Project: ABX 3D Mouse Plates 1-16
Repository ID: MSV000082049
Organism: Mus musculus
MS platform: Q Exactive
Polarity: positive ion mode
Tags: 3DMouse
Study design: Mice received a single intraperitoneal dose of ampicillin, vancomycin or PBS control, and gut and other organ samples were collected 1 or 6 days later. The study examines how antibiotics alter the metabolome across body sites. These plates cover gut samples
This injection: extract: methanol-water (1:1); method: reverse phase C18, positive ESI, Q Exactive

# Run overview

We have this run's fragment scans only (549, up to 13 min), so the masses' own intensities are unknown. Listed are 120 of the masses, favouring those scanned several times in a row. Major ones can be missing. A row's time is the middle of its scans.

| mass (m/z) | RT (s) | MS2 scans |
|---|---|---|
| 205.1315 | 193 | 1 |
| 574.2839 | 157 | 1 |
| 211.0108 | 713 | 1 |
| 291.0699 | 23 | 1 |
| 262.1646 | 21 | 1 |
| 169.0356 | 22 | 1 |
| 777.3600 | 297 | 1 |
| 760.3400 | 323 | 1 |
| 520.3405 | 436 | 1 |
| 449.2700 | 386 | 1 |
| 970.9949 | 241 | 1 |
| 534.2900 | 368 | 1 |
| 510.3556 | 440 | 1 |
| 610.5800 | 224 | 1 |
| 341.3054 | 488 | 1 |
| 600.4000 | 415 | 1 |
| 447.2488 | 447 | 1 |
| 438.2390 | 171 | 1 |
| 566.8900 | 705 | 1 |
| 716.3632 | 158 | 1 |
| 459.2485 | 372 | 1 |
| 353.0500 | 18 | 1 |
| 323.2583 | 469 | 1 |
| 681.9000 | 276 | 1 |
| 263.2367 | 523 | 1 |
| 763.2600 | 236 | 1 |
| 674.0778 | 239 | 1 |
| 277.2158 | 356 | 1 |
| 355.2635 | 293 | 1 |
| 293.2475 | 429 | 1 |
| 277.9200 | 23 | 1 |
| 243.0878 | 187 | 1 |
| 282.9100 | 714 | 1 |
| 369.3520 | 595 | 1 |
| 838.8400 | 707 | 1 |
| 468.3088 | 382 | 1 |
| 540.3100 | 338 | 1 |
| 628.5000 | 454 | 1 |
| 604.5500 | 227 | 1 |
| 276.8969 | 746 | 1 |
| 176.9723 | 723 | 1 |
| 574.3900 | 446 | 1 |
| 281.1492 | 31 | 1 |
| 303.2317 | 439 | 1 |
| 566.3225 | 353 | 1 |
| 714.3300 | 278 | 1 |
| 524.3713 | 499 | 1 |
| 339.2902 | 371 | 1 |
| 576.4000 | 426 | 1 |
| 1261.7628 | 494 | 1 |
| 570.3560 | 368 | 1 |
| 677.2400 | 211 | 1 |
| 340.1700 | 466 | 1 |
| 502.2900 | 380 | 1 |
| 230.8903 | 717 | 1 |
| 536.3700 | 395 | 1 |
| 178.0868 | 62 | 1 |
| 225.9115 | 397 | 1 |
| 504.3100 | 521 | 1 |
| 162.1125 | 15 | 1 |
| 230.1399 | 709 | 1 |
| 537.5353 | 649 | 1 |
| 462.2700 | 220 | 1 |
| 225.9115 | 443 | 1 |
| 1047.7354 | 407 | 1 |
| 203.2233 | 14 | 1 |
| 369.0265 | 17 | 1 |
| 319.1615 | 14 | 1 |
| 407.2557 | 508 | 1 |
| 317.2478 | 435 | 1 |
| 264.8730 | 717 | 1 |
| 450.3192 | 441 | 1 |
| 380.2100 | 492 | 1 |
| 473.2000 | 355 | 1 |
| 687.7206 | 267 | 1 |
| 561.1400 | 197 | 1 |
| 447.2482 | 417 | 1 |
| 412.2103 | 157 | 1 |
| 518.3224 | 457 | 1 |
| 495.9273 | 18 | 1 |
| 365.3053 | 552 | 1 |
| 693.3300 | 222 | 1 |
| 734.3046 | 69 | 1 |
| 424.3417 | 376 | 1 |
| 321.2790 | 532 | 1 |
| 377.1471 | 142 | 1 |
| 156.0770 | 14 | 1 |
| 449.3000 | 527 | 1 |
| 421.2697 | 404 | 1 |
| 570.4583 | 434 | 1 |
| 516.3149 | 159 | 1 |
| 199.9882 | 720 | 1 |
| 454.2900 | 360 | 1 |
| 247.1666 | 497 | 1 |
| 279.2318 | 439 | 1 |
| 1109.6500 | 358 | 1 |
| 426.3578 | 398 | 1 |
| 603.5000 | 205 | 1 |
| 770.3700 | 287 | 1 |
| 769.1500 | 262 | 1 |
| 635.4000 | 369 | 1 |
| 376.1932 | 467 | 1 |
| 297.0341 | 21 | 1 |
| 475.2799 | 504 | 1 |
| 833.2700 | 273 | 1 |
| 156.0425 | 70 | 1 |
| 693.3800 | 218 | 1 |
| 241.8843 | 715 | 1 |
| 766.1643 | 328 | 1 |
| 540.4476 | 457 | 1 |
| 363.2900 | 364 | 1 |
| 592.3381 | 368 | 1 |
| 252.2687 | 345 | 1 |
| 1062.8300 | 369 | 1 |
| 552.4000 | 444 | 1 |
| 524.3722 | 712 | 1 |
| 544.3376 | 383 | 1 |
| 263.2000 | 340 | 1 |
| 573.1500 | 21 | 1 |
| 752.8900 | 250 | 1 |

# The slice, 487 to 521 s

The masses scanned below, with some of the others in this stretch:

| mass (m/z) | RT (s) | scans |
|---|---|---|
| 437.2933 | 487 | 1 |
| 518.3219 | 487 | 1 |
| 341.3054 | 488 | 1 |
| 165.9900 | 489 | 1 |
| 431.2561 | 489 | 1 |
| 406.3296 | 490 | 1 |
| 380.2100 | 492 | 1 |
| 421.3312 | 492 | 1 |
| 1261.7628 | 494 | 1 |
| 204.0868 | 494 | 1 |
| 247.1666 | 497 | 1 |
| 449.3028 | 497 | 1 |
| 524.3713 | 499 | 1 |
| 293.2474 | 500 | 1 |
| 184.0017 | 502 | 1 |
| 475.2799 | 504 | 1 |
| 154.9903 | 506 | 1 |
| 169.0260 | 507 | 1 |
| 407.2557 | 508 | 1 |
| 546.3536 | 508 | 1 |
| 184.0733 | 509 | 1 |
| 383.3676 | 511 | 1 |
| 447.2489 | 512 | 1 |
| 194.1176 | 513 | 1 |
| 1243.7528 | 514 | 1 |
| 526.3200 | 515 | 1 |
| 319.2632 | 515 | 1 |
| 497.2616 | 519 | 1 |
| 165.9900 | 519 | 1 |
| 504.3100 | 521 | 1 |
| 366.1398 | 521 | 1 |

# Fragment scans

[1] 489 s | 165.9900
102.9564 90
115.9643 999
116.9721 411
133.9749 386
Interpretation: Likely inorganic or metal-containing ion.

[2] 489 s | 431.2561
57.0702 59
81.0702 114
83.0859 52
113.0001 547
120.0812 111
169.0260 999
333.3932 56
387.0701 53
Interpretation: Ion formula probably C24H35N2O5+. This scan alone may not settle the call.

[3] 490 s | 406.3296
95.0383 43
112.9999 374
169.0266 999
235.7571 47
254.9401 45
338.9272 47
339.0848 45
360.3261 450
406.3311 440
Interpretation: Ion formula probably C23H45NNaO3+. This scan alone may not settle the call.

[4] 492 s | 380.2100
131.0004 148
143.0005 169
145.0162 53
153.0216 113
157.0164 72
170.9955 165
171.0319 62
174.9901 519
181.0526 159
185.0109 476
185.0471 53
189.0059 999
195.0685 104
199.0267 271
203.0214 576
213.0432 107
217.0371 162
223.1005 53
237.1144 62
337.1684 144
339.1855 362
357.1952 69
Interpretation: Likely metal adduct ion.

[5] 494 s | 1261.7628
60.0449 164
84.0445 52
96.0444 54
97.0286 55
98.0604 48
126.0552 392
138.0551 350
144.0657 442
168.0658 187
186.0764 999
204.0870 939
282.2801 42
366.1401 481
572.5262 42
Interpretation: Small ions: 168.0658 C8H10NO3+, 144.0657 C6H10NO3+, 138.0551 C7H8NO2+, 126.0552 C6H8NO2+, 97.0286 C5H5O2+, 96.0444 C5H6NO+, 84.0445 C4H6NO+, 60.0449 C2H6NO+. No confident formula. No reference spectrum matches.

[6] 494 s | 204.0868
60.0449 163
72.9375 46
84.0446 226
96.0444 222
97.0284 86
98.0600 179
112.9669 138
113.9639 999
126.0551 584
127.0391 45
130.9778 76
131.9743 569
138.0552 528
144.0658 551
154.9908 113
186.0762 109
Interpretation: Tentatively N-acetylglucosamine, CC(=O)NC1C(O)OC(CO)C(O)C1O (C8H15NO6, [M+H-H2O]+).
Candidates for C8H15NO6 [M+H-H2O]+, with the chance of each: N-acetylglucosamine, CC(=O)NC1C(O)OC(CO)C(O)C1O, p=0.66; N-Acetyl-D-Mannosamine, CC(=O)NC(C=O)C(O)C(O)C(O)CO, p=0.05; not listed, p=0.29
Peak formulas, by exact mass: 60.0449: C2H6NO+; 84.0446: C4H6NO+; 96.0444: C5H6NO+; 97.0284: C5H5O2+; 98.0600: C5H8NO+; 126.0551: C6H8NO2+; 127.0391: C6H7O3+; 138.0552: C7H8NO2+; 144.0658: C6H10NO3+; 186.0762: C8H12NO4+

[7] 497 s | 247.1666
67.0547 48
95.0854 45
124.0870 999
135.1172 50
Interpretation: Ion formula probably C12H19N6+. This scan alone may not settle the call.
Peak formulas, by exact mass: 67.0547: C5H7+; 95.0854: C7H11+; 124.0870: C6H10N3+

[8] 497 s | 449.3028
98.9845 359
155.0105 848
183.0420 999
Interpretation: Ion formula probably C23H46O6P+. This scan alone may not settle the call.
Peak formulas, by exact mass: 98.9845: H4O4P+; 155.0105: C3H8O5P+; 183.0420: C5H12O5P+

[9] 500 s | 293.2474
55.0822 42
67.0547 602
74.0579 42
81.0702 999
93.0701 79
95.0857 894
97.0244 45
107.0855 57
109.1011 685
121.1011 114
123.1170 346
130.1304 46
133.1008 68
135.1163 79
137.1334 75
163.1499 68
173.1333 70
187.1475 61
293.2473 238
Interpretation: The ion is C19H33O2+.
Peak formulas, by exact mass: 67.0547: C5H7+; 81.0702: C6H9+; 93.0701: C7H9+; 95.0857: C7H11+; 107.0855: C8H11+; 109.1011: C8H13+; 121.1011: C9H13+; 123.1170: C9H15+; 133.1008: C10H13+; 135.1163: C10H15+; 137.1334: C10H17+; 293.2473: C19H33O2+ precursor

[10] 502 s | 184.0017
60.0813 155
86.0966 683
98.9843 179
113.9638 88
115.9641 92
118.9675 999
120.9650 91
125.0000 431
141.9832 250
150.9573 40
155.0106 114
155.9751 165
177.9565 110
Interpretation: Likely inorganic or metal-containing ion.

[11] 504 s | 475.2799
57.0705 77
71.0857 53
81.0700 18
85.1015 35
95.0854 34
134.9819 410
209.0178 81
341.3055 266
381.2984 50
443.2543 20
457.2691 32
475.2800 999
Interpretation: [M+Na]+ of C22H45O7P; a weak lead is CCCCCCCCCCCCCCCCCC(=O)OCC(O)COP(=O)(O)OC or something close to it.
Peak formulas, by exact mass: 57.0705: C4H9+; 71.0857: C5H11+; 81.0700: C6H9+; 85.1015: C6H13+; 95.0854: C7H11+; 134.9819: CH5NaO4P+; 341.3055: C21H41O3+; 381.2984: C21H42NaO4+; 443.2543: C21H41NaO6P+; 457.2691: C22H43NaO6P+; 475.2800: C22H45NaO7P+ precursor

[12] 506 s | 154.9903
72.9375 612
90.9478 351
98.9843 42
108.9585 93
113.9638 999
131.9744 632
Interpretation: Likely inorganic or metal-containing ion.

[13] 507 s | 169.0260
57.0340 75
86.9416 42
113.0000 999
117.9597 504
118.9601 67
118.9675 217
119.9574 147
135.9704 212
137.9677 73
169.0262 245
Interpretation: The ion is C4H10O5P+. This scan alone may not settle the call.

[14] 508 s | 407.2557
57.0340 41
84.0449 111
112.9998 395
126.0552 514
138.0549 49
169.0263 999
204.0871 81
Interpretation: Ion C20H40O6P+, likely [M+H]+ of C20H39O6P; structure open.
Candidates, with the chance of each: CCCCCCCCCCCCCCCC(=O)OCC1COP(=O)(OC)O1 as [M+H]+ (in silico), p=0.16; CCCCCCCCCCCCCCCC(=O)OCC(O)COP(=O)(O)OC as [M+H-H2O]+, p=0.09; not listed, p=0.75
Peak formulas, by exact mass: 57.0340: C3H5O+; 112.9998: CH6O4P+; 169.0263: C4H10O5P+

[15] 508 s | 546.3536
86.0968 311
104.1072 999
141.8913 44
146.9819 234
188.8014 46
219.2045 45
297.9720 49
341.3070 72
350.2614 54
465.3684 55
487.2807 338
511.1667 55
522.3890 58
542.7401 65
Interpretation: LPC 18:0, C26H54NO7P, [M+Na]+ (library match). The spectrum gives chain length, not branching or attachment site.
Peak formulas, by exact mass: 86.0968: C5H12N+; 104.1072: C5H14NO+; 146.9819: C2H5NaO4P+; 487.2807: C23H45NaO7P+

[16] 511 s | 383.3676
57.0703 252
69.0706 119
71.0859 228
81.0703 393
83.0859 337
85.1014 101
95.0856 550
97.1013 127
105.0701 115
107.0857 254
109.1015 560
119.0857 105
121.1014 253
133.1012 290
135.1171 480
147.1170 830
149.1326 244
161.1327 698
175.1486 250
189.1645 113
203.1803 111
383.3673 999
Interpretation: The ion is C28H47+.
Peak formulas, by exact mass: 57.0703: C4H9+; 69.0706: C5H9+; 71.0859: C5H11+; 81.0703: C6H9+; 83.0859: C6H11+; 85.1014: C6H13+; 95.0856: C7H11+; 97.1013: C7H13+; 105.0701: C8H9+; 107.0857: C8H11+; 109.1015: C8H13+; 119.0857: C9H11+; 121.1014: C9H13+; 133.1012: C10H13+; 135.1171: C10H15+; 147.1170: C11H15+; 149.1326: C11H17+; 161.1327: C12H17+; 175.1486: C13H19+; 189.1645: C14H21+; 203.1803: C15H23+; 383.3673: C28H47+ precursor

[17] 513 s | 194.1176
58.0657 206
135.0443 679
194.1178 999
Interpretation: Tentatively (4-carboxyphenyl)methyl-trimethylazanium, C[N+](C)(C)Cc1ccc(C(=O)O)cc1 (C11H16NO2, [M]+).
Candidates for C11H16NO2 [M]+, with the chance of each: (4-carboxyphenyl)methyl-trimethylazanium, C[N+](C)(C)Cc1ccc(C(=O)O)cc1, p=0.58; (3-carboxyphenyl)methyl-trimethylazanium, C[N+](C)(C)Cc1cccc(C(=O)O)c1, p=0.06; not listed, p=0.36
Peak formulas, by exact mass: 58.0657: C3H8N+; 135.0443: C8H7O2+; 194.1178: C11H16NO2+ precursor

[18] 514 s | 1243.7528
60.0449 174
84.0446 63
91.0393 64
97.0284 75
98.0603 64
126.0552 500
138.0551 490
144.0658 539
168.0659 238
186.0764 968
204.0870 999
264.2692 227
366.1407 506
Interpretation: [M+H]+ of C60H110N2O24; a weak lead is iGb4Cer t18:0/16:1, CCCCCCC=CCCCCCCCC(=O)NC(COC1OC(CO)C(OC2OC(CO)C(O)C(OC3OC(CO)C(O)C(OC4OC(CO)C(O)C(O)C4NC(C)=O)C3O)C2O)C(O)C1O)C(O)C(O)CCCCCCCCCCCCCC or something close to it.
Peak formulas, by exact mass: 60.0449: C2H6NO+; 84.0446: C4H6NO+; 91.0393: C3H7O3+; 97.0284: C5H5O2+; 98.0603: C5H8NO+; 126.0552: C6H8NO2+; 138.0551: C7H8NO2+; 144.0658: C6H10NO3+; 168.0659: C8H10NO3+; 186.0764: C8H12NO4+; 204.0870: C8H14NO5+; 264.2692: C18H34N+; 366.1407: C14H24NO10+

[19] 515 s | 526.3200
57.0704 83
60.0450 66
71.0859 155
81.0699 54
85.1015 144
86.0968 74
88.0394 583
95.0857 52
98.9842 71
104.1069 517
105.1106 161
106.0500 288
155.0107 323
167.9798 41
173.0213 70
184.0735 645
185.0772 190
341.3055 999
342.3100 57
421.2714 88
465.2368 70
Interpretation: Small ions: 106.0500 C3H8NO3+, 104.1069 C5H14NO+, 95.0857 C7H11+, 88.0394 C3H6NO2+, 86.0968 C5H12N+, 85.1015 C6H13+, 81.0699 C6H9+, 71.0859 C5H11+, 60.0450 C2H6NO+, 57.0704 C4H9+. No confident formula. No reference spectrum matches.

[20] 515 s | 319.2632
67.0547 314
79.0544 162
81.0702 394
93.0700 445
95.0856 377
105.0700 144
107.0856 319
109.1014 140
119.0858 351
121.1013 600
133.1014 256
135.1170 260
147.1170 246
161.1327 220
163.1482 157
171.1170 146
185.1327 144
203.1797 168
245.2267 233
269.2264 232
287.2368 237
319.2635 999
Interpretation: Tentatively the lipid FA 20:3;O methyl ester (C21H36O3, [M+H-H2O]+).
Peak formulas, by exact mass: 67.0547: C5H7+; 79.0544: C6H7+; 81.0702: C6H9+; 93.0700: C7H9+; 95.0856: C7H11+; 105.0700: C8H9+; 107.0856: C8H11+; 109.1014: C8H13+; 119.0858: C9H11+; 121.1013: C9H13+; 133.1014: C10H13+; 135.1170: C10H15+; 147.1170: C11H15+; 161.1327: C12H17+; 163.1482: C12H19+; 171.1170: C13H15+; 203.1797: C15H23+; 245.2267: C18H29+; 269.2264: C20H29+; 287.2368: C20H31O+; 319.2635: C21H35O2+ precursor

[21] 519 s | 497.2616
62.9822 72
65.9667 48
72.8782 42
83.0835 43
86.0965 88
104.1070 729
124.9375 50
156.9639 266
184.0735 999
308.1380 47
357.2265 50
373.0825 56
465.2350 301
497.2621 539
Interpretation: Precursor loses CH4O to 465.2350. Small ions: 104.1070 C5H14NO+, 86.0965 C5H12N+. No confident formula. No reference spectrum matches.

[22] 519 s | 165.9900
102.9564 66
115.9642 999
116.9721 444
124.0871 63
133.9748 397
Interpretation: Likely inorganic or metal-containing ion.

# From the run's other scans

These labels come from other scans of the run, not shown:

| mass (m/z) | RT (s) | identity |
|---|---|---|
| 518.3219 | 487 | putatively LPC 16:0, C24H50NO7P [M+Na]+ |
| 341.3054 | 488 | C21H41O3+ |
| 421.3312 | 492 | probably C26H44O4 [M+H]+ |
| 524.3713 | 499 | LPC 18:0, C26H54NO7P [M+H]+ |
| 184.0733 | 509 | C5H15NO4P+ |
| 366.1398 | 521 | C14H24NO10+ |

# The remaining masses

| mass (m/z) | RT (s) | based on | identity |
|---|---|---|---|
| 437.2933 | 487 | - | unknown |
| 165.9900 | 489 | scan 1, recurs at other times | probably an inorganic or metal-containing ion (perhaps background, or a peak's tail) |
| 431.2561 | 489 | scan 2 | tentatively C24H35N2O5+ |
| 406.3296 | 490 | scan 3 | tentatively C23H45NNaO3+ |
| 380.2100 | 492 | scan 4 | probably a metal adduct ion |
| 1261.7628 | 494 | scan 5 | unknown |
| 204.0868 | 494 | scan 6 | tentatively N-acetylglucosamine, C8H15NO6 [M+H-H2O]+ |
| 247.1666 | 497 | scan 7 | tentatively C12H19N6+ |
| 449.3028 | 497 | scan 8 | tentatively C23H46O6P+ |
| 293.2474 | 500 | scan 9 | C19H33O2+ |
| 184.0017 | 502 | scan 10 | probably an inorganic or metal-containing ion |
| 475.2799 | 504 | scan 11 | tentatively CCCCCCCCCCCCCCCCCC(=O)OCC(O)COP(=O)(O)OC or an isomer, C22H45O7P [M+Na]+ |
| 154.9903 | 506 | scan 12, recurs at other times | probably an inorganic or metal-containing ion (perhaps background, or a peak's tail) |
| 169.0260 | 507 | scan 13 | probably C4H10O5P+ |
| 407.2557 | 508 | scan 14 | probably C20H39O6P [M+H]+ |
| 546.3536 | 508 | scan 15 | putatively LPC 18:0, C26H54NO7P [M+Na]+ |
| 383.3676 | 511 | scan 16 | C28H47+ |
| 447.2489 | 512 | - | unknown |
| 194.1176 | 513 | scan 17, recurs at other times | tentatively (4-carboxyphenyl)methyl-trimethylazanium, C11H16NO2 [M]+, usually a lab contaminant (perhaps background, or a peak's tail) |
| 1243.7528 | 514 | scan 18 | tentatively iGb4Cer t18:0/16:1 or an isomer, C60H110N2O24 [M+H]+ |
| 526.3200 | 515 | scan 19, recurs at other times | unknown (perhaps background, or a peak's tail) |
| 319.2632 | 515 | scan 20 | tentatively FA 20:3;O methyl ester, C21H36O3 [M+H-H2O]+ |
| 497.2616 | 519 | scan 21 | unknown |
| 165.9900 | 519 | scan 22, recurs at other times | probably an inorganic or metal-containing ion (perhaps background, or a peak's tail) |
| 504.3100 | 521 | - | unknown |